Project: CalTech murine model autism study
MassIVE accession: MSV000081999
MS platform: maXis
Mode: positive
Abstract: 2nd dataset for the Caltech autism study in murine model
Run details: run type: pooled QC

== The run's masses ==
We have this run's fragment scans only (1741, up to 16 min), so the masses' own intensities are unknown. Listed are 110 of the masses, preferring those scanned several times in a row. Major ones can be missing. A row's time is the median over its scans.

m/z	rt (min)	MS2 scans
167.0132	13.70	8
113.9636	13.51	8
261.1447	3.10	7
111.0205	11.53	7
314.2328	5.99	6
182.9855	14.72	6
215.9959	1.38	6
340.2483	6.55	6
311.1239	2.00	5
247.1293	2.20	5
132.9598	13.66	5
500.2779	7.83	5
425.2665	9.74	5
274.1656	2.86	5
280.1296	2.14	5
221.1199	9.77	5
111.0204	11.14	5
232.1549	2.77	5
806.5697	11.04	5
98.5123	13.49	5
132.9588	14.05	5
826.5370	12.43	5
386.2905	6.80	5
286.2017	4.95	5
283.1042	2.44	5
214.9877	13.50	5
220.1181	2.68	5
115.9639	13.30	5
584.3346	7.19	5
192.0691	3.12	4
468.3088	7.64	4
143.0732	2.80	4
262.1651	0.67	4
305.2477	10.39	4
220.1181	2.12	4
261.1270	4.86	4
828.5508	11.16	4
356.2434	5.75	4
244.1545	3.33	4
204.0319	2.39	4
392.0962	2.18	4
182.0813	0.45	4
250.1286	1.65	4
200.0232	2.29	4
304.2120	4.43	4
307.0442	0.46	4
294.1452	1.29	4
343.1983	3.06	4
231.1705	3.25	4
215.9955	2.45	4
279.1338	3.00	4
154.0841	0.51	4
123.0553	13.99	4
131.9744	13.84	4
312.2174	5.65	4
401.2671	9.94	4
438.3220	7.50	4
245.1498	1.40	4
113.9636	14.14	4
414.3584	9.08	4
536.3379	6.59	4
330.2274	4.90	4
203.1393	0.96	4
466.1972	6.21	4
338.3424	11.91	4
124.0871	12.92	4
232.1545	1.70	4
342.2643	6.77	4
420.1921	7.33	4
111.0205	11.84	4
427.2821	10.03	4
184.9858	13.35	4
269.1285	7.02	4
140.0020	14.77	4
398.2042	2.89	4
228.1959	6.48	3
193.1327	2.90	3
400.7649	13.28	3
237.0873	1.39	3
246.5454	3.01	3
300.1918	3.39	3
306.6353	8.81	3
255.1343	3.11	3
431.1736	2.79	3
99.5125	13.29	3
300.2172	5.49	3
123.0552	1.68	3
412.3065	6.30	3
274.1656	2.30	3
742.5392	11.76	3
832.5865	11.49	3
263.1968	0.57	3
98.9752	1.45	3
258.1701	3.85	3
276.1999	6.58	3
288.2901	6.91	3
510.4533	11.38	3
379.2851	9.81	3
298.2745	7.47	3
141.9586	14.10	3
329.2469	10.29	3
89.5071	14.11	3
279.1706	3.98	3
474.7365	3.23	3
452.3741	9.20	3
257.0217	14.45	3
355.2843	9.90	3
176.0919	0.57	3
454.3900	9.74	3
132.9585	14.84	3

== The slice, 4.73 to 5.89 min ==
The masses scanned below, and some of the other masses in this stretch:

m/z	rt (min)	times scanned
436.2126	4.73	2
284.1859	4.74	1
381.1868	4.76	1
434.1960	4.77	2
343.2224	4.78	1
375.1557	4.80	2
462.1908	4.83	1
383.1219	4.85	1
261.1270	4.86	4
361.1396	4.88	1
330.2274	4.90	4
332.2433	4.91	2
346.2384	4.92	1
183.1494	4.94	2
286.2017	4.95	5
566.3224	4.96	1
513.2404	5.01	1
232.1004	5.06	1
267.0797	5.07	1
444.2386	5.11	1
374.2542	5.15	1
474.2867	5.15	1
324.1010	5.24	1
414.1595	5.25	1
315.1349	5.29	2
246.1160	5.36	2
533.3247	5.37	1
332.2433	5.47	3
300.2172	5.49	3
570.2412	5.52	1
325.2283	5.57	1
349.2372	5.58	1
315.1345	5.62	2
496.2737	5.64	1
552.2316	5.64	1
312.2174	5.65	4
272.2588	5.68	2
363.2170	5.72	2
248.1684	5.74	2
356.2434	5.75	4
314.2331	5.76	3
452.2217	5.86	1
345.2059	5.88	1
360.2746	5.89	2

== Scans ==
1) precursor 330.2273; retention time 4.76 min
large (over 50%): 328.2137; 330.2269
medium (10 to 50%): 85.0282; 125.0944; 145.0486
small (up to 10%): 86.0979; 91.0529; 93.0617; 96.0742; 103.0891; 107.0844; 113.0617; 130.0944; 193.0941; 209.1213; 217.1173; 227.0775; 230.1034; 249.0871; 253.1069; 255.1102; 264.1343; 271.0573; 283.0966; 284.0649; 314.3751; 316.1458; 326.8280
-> Tentative composition C17H32NO5+.

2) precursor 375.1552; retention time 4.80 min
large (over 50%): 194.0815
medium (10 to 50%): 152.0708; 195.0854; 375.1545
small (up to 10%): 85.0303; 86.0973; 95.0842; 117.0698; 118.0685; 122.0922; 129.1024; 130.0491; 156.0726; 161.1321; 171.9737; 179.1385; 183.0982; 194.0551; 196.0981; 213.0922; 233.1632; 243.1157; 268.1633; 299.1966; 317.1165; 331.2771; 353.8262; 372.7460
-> Tentative composition C19H23N2O6+. (p = 0.55)

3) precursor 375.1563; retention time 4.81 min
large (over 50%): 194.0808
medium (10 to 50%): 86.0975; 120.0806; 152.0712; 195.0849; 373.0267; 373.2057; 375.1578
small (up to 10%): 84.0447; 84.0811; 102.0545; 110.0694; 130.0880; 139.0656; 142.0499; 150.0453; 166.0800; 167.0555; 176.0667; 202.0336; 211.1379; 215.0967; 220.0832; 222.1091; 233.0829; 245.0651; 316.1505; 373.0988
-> Low-mass fragments fit 152.0712 C8H10NO2+, 120.0806 C8H10N+, 102.0545 C4H8NO2+, 84.0811 C5H10N+, 84.0447 C4H6NO+. Commonly read as 120.0806 (phenylalanine immonium), though other structures fit. No formula scored well. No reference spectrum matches.

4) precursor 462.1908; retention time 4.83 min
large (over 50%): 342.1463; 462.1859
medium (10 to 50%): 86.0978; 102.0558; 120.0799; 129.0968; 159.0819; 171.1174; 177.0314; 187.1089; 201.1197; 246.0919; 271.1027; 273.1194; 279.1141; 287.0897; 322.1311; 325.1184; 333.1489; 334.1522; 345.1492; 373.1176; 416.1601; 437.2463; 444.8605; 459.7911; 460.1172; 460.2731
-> Losses from the precursor: C5H7NO3 to 333.1489. Low-mass fragments fit 171.1174 C13H15+, 102.0558 C4H8NO2+. No formula scored well. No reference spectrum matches.

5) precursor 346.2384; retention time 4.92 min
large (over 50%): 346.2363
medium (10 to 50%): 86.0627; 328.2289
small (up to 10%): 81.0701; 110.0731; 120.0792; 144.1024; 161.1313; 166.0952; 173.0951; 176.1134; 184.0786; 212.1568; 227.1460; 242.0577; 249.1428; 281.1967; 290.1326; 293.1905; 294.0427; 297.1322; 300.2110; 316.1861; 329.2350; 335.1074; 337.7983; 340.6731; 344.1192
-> Losses from the precursor: H2O to 328.2289. Tentative composition C21H32NO3+.

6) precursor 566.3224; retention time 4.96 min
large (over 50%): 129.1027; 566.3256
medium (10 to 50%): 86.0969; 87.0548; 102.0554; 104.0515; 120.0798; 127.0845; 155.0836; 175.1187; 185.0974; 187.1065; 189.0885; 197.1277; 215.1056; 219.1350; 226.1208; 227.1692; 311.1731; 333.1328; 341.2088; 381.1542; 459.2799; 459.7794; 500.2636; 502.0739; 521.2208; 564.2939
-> Low-mass fragments fit 129.1027 C6H13N2O+, 102.0554 C4H8NO2+, 87.0548 C3H7N2O+, 86.0969 C5H12N+. Commonly read as 86.0969 (leucine or isoleucine immonium), though other structures fit. No formula scored well. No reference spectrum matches.

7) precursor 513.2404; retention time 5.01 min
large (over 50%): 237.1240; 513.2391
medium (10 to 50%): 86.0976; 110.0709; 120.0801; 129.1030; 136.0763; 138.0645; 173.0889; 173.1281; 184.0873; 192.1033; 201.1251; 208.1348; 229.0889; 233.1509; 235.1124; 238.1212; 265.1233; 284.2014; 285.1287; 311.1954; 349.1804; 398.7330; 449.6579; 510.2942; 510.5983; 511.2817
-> Low-mass fragments fit 136.0763 C8H10NO+, 129.1030 C6H13N2O+, 110.0709 C5H8N3+. Commonly read as 110.0709 (histidine immonium), though other structures fit. No formula scored well. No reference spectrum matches.

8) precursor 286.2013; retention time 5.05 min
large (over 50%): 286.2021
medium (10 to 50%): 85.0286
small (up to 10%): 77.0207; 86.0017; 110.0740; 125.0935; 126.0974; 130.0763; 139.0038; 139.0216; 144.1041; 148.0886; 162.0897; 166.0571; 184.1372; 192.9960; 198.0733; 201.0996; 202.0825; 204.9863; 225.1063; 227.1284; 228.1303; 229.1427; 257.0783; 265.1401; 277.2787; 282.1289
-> Ion formula C15H28NO4+; adduct and structure open. (p = 0.99)

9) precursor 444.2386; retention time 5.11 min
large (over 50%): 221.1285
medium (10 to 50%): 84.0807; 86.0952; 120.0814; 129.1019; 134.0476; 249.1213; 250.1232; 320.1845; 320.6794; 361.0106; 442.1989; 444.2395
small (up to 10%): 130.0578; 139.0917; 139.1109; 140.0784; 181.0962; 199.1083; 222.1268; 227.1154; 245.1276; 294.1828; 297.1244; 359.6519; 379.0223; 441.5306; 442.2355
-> Low-mass fragments fit 120.0814 C8H10N+, 84.0807 C5H10N+. Commonly read as 120.0814 (phenylalanine immonium), though other structures fit. No formula scored well. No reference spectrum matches.

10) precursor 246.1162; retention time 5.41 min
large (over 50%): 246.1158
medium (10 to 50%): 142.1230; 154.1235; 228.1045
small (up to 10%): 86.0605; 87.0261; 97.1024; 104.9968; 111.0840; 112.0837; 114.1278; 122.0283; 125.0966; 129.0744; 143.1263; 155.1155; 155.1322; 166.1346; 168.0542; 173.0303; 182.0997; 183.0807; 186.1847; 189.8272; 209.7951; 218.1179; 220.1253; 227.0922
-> Ion formula C11H20NO3S+; adduct and structure open. (p = 0.98)

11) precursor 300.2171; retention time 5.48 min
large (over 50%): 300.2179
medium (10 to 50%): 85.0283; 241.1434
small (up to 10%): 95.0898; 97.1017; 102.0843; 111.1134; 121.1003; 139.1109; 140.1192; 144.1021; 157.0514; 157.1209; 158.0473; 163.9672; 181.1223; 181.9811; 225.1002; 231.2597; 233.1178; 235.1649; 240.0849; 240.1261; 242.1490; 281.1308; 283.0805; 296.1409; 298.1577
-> acylcarnitine; CAR 9:1; C16H29NO4; [M+H]+.

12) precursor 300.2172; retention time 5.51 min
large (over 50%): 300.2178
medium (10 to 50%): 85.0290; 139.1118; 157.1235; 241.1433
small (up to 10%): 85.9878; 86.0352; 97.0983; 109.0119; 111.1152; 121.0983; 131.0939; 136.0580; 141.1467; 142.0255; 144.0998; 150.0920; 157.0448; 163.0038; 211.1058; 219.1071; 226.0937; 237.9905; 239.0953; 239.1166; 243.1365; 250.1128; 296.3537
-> Ion formula C16H30NO4+; adduct and structure open. (p = 0.95)

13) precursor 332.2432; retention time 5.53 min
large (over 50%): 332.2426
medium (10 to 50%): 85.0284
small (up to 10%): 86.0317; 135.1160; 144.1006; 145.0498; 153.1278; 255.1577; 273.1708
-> Lipid: CAR 10:0;O (C17H33NO5, [M+H]+). The places of the oxygens and of any double bond are not determined.

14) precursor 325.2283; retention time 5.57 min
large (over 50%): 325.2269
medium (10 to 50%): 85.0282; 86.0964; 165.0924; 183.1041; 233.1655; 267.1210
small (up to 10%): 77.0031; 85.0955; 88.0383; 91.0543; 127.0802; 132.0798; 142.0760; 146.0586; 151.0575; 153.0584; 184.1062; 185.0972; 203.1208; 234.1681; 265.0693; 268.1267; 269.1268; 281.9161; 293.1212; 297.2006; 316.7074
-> Ion formula C21H29N2O+; adduct and structure open. (p = 0.97) Likely class: Carboxylic acids and derivatives.

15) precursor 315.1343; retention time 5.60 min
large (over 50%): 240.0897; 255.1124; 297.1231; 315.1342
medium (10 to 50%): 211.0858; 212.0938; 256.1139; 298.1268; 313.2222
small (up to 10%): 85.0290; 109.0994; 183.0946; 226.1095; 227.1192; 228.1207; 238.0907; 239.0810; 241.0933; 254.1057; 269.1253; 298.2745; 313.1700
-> Ion C17H19N2O4+, likely [M+H]+ of C17H18N2O4; structure open. (p = 0.98)

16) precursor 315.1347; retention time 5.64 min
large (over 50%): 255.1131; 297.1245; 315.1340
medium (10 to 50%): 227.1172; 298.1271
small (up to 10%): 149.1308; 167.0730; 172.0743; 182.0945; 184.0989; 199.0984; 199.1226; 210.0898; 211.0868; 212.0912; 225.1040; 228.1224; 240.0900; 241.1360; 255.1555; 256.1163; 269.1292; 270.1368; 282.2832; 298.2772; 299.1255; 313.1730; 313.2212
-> Ion C17H19N2O4+, likely [M+H]+ of C17H18N2O4; structure open. (p = 0.92)

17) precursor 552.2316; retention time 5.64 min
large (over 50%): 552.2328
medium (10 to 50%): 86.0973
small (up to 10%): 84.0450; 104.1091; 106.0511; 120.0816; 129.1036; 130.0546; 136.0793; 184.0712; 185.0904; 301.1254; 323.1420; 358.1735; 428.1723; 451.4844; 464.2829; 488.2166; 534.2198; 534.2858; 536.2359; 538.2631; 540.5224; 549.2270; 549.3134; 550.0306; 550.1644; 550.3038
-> Losses from the precursor: H2O to 534.2198, CH2O2 + H2O to 488.2166. Low-mass fragments fit 120.0816 C8H10N+, 86.0973 C5H12N+, 84.0450 C4H6NO+. Commonly read as 120.0816 (phenylalanine immonium), 84.0450 (glutamate or glutamine fragment), though other structures fit. No formula scored well. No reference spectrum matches.

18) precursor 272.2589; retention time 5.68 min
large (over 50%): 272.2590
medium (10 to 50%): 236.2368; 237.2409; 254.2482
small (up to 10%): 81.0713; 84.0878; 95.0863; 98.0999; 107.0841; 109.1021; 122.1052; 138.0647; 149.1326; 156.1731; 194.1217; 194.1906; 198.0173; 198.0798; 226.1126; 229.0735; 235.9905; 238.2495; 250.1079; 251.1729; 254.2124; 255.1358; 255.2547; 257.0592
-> Ion formula C16H34NO2+; adduct and structure open. (p = 0.99)

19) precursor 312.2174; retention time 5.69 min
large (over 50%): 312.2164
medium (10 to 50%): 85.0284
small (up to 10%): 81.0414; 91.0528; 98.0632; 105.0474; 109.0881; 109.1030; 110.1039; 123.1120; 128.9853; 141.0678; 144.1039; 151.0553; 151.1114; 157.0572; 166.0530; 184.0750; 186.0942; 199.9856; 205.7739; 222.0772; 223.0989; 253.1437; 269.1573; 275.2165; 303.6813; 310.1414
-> Ion formula C17H30NO4+; adduct and structure open. (p = 0.99)

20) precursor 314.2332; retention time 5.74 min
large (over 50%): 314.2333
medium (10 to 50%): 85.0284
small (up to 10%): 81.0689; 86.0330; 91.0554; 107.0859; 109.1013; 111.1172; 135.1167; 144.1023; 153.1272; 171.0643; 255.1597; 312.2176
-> acylcarnitine; CAR 10:1; C17H31NO4; [M+H]+.

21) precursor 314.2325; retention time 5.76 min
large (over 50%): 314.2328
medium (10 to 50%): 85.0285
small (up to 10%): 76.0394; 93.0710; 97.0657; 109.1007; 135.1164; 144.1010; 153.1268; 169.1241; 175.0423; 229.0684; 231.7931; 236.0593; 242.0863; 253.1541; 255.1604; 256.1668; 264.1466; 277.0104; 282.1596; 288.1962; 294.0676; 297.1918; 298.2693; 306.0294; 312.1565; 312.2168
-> [M+H]+ of CAR 10:1, C17H31NO4 (rule-based lipid annotation).

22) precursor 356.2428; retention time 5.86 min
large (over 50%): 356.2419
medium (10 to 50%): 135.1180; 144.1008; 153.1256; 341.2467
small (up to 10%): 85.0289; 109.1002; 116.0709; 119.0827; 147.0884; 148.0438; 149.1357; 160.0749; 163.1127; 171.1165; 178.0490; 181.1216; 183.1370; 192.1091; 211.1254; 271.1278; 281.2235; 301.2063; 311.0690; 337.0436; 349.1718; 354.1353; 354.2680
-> acylcarnitine; CAR 12:2;O; C19H33NO5; [M+H]+.

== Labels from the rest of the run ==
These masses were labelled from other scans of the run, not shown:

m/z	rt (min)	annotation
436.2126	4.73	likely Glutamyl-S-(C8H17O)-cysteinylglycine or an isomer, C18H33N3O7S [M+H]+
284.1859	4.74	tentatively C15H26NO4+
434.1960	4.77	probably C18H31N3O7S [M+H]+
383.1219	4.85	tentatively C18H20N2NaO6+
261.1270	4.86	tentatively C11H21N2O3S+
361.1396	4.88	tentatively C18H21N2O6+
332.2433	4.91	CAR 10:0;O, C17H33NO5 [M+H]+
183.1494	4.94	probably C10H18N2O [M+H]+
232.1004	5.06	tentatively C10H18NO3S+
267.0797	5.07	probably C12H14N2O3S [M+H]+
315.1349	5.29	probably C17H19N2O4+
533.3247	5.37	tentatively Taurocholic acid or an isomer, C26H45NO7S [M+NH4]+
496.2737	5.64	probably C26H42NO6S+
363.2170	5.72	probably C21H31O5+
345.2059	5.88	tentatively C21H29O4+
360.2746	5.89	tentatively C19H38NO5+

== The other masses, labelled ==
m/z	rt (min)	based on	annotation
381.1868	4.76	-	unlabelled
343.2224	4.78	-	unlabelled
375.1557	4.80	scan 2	tentatively C19H23N2O6+
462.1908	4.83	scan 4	unlabelled
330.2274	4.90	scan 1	tentatively C17H32NO5+
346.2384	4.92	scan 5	tentatively C21H32NO3+
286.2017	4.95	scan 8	C15H28NO4+
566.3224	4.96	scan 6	unlabelled
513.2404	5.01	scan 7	unlabelled
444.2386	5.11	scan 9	unlabelled
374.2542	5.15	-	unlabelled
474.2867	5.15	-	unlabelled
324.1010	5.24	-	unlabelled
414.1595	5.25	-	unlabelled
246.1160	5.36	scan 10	C11H20NO3S+
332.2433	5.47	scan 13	CAR 10:0;O, C17H33NO5 [M+H]+
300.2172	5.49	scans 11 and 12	CAR 9:1, C16H29NO4 [M+H]+
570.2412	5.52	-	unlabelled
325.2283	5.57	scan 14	C21H29N2O+
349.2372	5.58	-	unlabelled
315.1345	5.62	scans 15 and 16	probably C17H18N2O4 [M+H]+
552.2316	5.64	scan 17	unlabelled
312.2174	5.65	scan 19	C17H30NO4+
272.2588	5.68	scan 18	C16H34NO2+
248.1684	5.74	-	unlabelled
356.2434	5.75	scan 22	CAR 12:2;O, C19H33NO5 [M+H]+
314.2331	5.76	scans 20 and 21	CAR 10:1, C17H31NO4 [M+H]+
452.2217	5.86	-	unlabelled